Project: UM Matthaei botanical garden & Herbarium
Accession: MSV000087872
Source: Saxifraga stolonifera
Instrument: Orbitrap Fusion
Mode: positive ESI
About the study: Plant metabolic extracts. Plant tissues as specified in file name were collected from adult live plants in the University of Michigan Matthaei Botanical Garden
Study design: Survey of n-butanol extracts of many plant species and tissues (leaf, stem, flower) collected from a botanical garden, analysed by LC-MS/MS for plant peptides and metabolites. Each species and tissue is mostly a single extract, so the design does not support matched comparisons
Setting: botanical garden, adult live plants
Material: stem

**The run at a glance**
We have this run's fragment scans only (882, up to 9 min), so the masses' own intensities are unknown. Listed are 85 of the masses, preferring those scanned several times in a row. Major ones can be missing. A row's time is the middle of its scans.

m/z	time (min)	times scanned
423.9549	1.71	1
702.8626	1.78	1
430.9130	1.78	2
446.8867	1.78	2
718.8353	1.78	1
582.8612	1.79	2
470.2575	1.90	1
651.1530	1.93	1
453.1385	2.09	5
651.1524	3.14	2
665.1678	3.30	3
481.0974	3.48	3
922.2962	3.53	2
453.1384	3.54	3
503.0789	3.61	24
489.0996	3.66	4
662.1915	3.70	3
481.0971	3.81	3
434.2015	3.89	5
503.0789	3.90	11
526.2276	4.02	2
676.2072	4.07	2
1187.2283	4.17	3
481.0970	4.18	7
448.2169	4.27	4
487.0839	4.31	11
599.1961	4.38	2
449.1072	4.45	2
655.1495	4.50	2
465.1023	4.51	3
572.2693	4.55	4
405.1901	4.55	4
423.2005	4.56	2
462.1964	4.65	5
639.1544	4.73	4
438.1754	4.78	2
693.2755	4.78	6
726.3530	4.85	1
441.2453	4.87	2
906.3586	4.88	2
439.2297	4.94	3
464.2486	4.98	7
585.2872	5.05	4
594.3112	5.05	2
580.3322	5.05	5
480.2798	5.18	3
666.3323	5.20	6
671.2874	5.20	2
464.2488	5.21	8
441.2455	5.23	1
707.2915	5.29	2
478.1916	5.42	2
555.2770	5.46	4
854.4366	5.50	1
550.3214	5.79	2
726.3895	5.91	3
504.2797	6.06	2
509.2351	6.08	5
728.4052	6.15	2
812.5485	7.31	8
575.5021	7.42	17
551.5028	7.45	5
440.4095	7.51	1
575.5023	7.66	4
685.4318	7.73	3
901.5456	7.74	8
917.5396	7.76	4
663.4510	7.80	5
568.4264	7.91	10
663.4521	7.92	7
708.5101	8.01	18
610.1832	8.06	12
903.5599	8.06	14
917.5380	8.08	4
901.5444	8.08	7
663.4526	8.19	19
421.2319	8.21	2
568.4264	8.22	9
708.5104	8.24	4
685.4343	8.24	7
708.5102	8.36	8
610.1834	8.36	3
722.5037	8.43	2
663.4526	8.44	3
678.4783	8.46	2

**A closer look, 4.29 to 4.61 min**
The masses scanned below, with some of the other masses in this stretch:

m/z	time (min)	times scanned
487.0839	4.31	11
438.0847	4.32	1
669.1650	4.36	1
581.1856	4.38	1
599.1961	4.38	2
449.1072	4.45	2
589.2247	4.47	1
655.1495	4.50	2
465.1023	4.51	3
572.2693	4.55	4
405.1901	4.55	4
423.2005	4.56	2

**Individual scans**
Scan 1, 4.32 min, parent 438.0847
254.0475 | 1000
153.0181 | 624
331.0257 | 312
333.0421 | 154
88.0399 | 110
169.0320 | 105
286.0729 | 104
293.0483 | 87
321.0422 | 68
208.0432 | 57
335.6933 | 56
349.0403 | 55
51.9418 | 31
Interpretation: C19H20NO9S+; most likely C19H19NO9S as [M+H]+. No structure assigned.
Peak formulas, by exact mass: m/z 333.0421 C16H13O6S+; m/z 331.0257 C16H11O6S+; m/z 321.0422 C15H13O6S+; m/z 293.0483 C14H13O5S+; m/z 254.0475 C11H12NO4S+; m/z 208.0432 C10H10NO2S+; m/z 169.0320 C8H9O2S+; m/z 153.0181 C7H5O4+; m/z 88.0399 C3H6NO2+

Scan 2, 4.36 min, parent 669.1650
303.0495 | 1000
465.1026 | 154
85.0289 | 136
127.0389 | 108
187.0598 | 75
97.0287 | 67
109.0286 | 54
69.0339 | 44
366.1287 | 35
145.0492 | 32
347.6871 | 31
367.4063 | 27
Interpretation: C29H33O18+; most likely C29H32O18 as [M+H]+. No structure assigned. Class: Flavonoids.
Peak formulas, by exact mass: m/z 465.1026 C21H21O12+; m/z 303.0495 C15H11O7+; m/z 187.0598 C8H11O5+; m/z 127.0389 C6H7O3+; m/z 109.0286 C6H5O2+; m/z 97.0287 C5H5O2+; m/z 85.0289 C4H5O2+; m/z 69.0339 C4H5O+

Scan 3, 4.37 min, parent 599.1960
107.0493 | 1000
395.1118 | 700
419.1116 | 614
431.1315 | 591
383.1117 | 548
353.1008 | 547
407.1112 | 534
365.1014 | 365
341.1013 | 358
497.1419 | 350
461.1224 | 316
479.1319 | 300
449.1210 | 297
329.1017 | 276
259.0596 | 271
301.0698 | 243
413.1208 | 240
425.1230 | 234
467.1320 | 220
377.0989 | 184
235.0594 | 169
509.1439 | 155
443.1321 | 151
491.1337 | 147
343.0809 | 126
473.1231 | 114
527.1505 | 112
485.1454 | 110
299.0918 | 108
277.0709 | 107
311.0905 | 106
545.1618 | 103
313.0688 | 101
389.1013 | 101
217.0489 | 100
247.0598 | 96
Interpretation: Likely Phloretin + C-Hex, C-Hex, O=C(CCc1ccc(O)cc1)c1c(O)c(C2OC(CO)C(O)C(O)C2O)c(O)c(C2OC(CO)C(O)C(O)C2O)c1O (C27H34O15, [M+H]+).

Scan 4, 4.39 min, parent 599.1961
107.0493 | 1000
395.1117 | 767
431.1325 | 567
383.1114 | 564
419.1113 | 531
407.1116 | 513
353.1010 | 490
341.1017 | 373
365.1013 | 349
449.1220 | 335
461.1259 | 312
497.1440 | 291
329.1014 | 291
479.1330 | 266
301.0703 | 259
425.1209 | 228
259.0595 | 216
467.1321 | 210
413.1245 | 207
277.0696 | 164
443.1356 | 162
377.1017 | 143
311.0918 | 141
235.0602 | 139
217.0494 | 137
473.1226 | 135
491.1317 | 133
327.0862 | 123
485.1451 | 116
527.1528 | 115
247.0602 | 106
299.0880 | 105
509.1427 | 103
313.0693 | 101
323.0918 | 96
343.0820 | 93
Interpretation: Likely Phloretin + C-Hex, C-Hex, O=C(CCc1ccc(O)cc1)c1c(O)c(C2OC(CO)C(O)C(O)C2O)c(O)c(C2OC(CO)C(O)C(O)C2O)c1O (C27H34O15, [M+H]+).
Peak formulas, by exact mass: m/z 527.1528 C27H27O11+; m/z 509.1427 C27H25O10+; m/z 497.1440 C26H25O10+; m/z 485.1451 C25H25O10+; m/z 479.1330 C26H23O9+; m/z 467.1321 C25H23O9+; m/z 449.1220 C25H21O8+; m/z 431.1325 C22H23O9+; m/z 419.1113 C24H19O7+; m/z 343.0820 C18H15O7+; m/z 341.1017 C19H17O6+; m/z 329.1014 C18H17O6+; m/z 327.0862 C18H15O6+; m/z 323.0918 C19H15O5+; m/z 311.0918 C18H15O5+; m/z 301.0703 C16H13O6+; m/z 277.0696 C14H13O6+; m/z 259.0595 C14H11O5+; m/z 247.0602 C13H11O5+; m/z 235.0602 C12H11O5+; m/z 217.0494 C12H9O4+; m/z 107.0493 C7H7O+ hydroxybenzyl
Possible structures for C27H34O15 [M+H]+ (probability): Phloretin + C-Hex, C-Hex, O=C(CCc1ccc(O)cc1)c1c(O)c(C2OC(CO)C(O)C(O)C2O)c(O)c(C2OC(CO)C(O)C(O)C2O)c1O, p=0.75; O=C(CCc1cc(C2OC(CO)C(O)C(O)C2O)c(O)c(C2OC(CO)C(O)C(O)C2O)c1)c1c(O)cc(O)cc1O, p=0.04; other, p=0.21

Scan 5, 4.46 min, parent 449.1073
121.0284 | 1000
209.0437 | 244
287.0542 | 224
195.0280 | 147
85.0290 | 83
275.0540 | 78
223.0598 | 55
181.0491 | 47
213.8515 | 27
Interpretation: Composition C21H21O11+; not identified further.
Peak formulas, by exact mass: m/z 287.0542 C15H11O6+; m/z 275.0540 C14H11O6+; m/z 223.0598 C11H11O5+; m/z 209.0437 C10H9O5+; m/z 181.0491 C9H9O4+; m/z 121.0284 C7H5O2+; m/z 85.0290 C4H5O2+

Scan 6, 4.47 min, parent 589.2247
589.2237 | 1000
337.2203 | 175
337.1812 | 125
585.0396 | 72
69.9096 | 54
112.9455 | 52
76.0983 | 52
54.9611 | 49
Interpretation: Best ion formula, uncertain: C28H38NaO12+. This ion alone may not settle the call.

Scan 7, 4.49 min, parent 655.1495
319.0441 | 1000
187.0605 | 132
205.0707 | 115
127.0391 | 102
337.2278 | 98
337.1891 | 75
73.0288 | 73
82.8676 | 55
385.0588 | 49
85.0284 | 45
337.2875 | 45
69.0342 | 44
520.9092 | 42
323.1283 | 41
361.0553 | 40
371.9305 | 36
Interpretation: C28H31O18+; most likely C28H30O18 as [M+H]+. No structure assigned.
Peak formulas, by exact mass: m/z 323.1283 C20H19O4+; m/z 319.0441 C15H11O8+; m/z 205.0707 C8H13O6+; m/z 187.0605 C8H11O5+; m/z 127.0391 C6H7O3+; m/z 85.0284 C4H5O2+; m/z 73.0288 C3H5O2+; m/z 69.0342 C4H5O+

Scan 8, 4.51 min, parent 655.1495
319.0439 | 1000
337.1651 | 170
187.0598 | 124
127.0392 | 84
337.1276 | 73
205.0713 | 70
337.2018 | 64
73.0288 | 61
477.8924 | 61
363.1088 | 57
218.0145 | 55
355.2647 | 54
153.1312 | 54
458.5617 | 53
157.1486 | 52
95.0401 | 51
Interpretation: C28H31O18+; most likely C28H30O18 as [M+H]+. No structure assigned.
Peak formulas, by exact mass: m/z 363.1088 C18H19O8+; m/z 337.1651 C18H25O6+; m/z 337.1276 C17H21O7+; m/z 319.0439 C15H11O8+; m/z 205.0713 C8H13O6+; m/z 187.0598 C8H11O5+; m/z 127.0392 C6H7O3+; m/z 73.0288 C3H5O2+

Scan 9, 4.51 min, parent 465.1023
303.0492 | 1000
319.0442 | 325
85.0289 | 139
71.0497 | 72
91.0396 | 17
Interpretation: Composition C21H21O12+; not identified further.
Peak formulas, by exact mass: m/z 319.0442 C15H11O8+; m/z 303.0492 C15H11O7+; m/z 85.0289 C4H5O2+; m/z 71.0497 C4H7O+

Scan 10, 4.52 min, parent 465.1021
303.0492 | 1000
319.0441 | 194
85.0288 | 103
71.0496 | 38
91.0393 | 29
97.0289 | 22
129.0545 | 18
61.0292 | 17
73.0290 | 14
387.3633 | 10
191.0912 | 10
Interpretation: Hyperoside, C21H20O12, [M+H]+, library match (level 2). SMILES O=c1c(OC2OC(CO)C(O)C(O)C2O)c(-c2ccc(O)c(O)c2)oc2cc(O)cc(O)c12 The spectrum does not separate it from Spiraeoside (O=c1c(O)c(-c2ccc(OC3OC(CO)C(O)C(O)C3O)c(O)c2)oc2cc(O)cc(O)c12).
Peak formulas, by exact mass: m/z 303.0492 C15H11O7+; m/z 97.0289 C5H5O2+; m/z 91.0393 C3H7O3+; m/z 85.0288 C4H5O2+; m/z 73.0290 C3H5O2+; m/z 61.0292 C2H5O2+

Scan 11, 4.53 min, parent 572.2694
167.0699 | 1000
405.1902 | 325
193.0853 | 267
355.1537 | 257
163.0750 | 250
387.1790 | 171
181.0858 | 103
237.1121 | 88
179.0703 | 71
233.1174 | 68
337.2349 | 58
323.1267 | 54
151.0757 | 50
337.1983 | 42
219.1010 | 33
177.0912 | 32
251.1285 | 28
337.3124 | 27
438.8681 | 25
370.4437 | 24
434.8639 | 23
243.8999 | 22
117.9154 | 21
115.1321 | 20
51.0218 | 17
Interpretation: Tentatively Ssioriside, COc1cc(CC(CO)C(COC2OCC(O)C(O)C2O)Cc2cc(OC)c(O)c(OC)c2)cc(OC)c1O or a related isomer (C27H38O12, [M+NH4]+).
Peak formulas, by exact mass: m/z 405.1902 C22H29O7+; m/z 237.1121 C13H17O4+; m/z 233.1174 C14H17O3+; m/z 193.0853 C11H13O3+; m/z 181.0858 C10H13O3+; m/z 179.0703 C10H11O3+; m/z 167.0699 C9H11O3+; m/z 163.0750 C10H11O2+; m/z 151.0757 C9H11O2+

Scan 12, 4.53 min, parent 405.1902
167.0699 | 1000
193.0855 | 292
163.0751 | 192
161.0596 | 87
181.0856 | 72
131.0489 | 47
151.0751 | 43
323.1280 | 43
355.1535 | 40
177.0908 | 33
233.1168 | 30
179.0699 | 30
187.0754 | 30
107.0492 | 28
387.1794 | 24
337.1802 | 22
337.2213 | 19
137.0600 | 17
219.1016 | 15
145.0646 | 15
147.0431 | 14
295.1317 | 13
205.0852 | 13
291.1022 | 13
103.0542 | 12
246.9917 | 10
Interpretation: Composition C22H29O7+; not identified further.
Peak formulas, by exact mass: m/z 355.1535 C21H23O5+; m/z 323.1280 C20H19O4+; m/z 193.0855 C11H13O3+; m/z 181.0856 C10H13O3+; m/z 167.0699 C9H11O3+; m/z 163.0751 C10H11O2+; m/z 161.0596 C10H9O2+; m/z 151.0751 C9H11O2+; m/z 131.0489 C9H7O+

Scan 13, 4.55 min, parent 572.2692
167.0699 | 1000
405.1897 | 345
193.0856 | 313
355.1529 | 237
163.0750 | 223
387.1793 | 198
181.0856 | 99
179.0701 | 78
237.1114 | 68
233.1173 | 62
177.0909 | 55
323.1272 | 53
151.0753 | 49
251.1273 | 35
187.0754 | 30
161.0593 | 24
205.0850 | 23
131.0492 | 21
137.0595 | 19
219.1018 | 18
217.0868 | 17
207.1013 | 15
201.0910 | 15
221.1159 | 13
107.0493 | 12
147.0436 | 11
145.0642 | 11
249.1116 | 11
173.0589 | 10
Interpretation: Tentatively Ssioriside, COc1cc(CC(CO)C(COC2OCC(O)C(O)C2O)Cc2cc(OC)c(O)c(OC)c2)cc(OC)c1O or a related isomer (C27H38O12, [M+NH4]+). Class: Lignan glycosides.
Peak formulas, by exact mass: m/z 405.1897 C22H29O7+; m/z 237.1114 C13H17O4+; m/z 233.1173 C14H17O3+; m/z 193.0856 C11H13O3+; m/z 181.0856 C10H13O3+; m/z 179.0701 C10H11O3+; m/z 177.0909 C11H13O2+; m/z 167.0699 C9H11O3+; m/z 163.0750 C10H11O2+; m/z 151.0753 C9H11O2+

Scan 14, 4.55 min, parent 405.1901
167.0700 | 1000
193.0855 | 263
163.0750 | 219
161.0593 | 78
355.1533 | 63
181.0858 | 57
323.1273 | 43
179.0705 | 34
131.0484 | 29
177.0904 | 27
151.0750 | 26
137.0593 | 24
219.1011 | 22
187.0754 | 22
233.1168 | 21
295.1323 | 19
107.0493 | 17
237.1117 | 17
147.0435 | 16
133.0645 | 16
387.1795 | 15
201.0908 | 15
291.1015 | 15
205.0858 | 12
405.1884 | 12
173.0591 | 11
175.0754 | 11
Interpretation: Composition C22H29O7+; not identified further.
Peak formulas, by exact mass: m/z 405.1884 C22H29O7+ (precursor); m/z 355.1533 C21H23O5+; m/z 323.1273 C20H19O4+; m/z 193.0855 C11H13O3+; m/z 181.0858 C10H13O3+; m/z 167.0700 C9H11O3+; m/z 163.0750 C10H11O2+; m/z 161.0593 C10H9O2+

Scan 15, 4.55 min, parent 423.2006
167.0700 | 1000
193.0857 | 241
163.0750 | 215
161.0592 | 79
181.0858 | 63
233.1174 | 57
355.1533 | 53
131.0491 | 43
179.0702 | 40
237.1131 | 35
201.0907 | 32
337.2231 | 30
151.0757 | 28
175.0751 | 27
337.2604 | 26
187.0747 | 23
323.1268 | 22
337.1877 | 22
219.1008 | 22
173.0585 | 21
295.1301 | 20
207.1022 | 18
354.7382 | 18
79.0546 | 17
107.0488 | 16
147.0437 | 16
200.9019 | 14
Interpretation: Tentatively 5,5'-Dimethoxysecoisolariciresinol, COc1cc(CC(CO)C(CO)Cc2cc(OC)c(O)c(OC)c2)cc(OC)c1O (C22H30O8, [M+H]+).
Peak formulas, by exact mass: m/z 355.1533 C21H23O5+; m/z 233.1174 C14H17O3+; m/z 193.0857 C11H13O3+; m/z 181.0858 C10H13O3+; m/z 167.0700 C9H11O3+; m/z 163.0750 C10H11O2+; m/z 161.0592 C10H9O2+; m/z 131.0491 C9H7O+
Possible structures for C22H30O8 [M+H]+ (probability): 5,5'-Dimethoxysecoisolariciresinol, COc1cc(CC(CO)C(CO)Cc2cc(OC)c(O)c(OC)c2)cc(OC)c1O, p=0.55; COc1cc(CC(O)C(O)CC(O)CCc2cc(OC)c(O)c(OC)c2)ccc1O, p=0.04; other, p=0.41

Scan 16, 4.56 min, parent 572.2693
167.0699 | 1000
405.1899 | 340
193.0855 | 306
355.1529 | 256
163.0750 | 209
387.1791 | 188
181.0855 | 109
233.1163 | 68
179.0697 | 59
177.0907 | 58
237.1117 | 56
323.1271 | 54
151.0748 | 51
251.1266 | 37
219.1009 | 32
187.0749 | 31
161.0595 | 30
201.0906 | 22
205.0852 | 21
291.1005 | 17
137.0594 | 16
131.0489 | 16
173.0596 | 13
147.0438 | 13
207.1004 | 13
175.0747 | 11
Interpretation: Tentatively Ssioriside, COc1cc(CC(CO)C(COC2OCC(O)C(O)C2O)Cc2cc(OC)c(O)c(OC)c2)cc(OC)c1O or a related isomer (C27H38O12, [M+NH4]+).
Peak formulas, by exact mass: m/z 405.1899 C22H29O7+; m/z 237.1117 C13H17O4+; m/z 233.1163 C14H17O3+; m/z 193.0855 C11H13O3+; m/z 181.0855 C10H13O3+; m/z 179.0697 C10H11O3+; m/z 177.0907 C11H13O2+; m/z 167.0699 C9H11O3+; m/z 163.0750 C10H11O2+; m/z 151.0748 C9H11O2+

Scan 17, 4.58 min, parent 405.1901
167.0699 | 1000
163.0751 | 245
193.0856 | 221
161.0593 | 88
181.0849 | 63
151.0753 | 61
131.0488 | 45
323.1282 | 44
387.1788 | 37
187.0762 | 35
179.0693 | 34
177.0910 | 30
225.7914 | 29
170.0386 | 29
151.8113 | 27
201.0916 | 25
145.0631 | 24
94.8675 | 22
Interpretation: Elutes with scan 15, and together they fit one molecule, C22H30O8, as [M+H]+ there and [M+H-H2O]+ here. The ion is then C22H29O7+.
Peak formulas, by exact mass: m/z 323.1282 C20H19O4+; m/z 193.0856 C11H13O3+; m/z 167.0699 C9H11O3+; m/z 163.0751 C10H11O2+; m/z 161.0593 C10H9O2+; m/z 151.0753 C9H11O2+; m/z 131.0488 C9H7O+

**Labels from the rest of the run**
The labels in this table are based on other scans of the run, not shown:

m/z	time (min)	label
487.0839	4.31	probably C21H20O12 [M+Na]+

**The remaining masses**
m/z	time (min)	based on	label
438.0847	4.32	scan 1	probably C19H19NO9S [M+H]+
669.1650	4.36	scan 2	probably C29H32O18 [M+H]+
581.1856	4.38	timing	probably [M+H-H2O]+ of the molecule that gives 599.1961 (likely Phloretin + C-Hex, C-Hex)
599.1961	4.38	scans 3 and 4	likely Phloretin + C-Hex, C-Hex, C27H34O15 [M+H]+
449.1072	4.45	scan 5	C21H21O11+
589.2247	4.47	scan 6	tentatively C28H38NaO12+
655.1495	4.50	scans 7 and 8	probably C28H30O18 [M+H]+
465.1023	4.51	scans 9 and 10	putatively Hyperoside or an isomer, C21H20O12 [M+H]+
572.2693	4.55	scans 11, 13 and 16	tentatively Ssioriside or an isomer, C27H38O12 [M+NH4]+
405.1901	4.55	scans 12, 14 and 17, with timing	probably [M+H-H2O]+ of the molecule that gives 423.2005 (tentatively 5,5'-Dimethoxysecoisolariciresinol)
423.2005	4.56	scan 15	tentatively 5,5'-Dimethoxysecoisolariciresinol, C22H30O8 [M+H]+

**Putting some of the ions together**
- At 4.38 min, 2 masses probably come from one molecule, likely Phloretin + C-Hex, C-Hex (C27H34O15): 599.1961 [M+H]+ and 581.1856 [M+H-H2O]+.
- At 4.56 min, 2 masses probably come from one molecule, tentatively 5,5'-Dimethoxysecoisolariciresinol (C22H30O8): 423.2005 [M+H]+ and 405.1901 [M+H-H2O]+.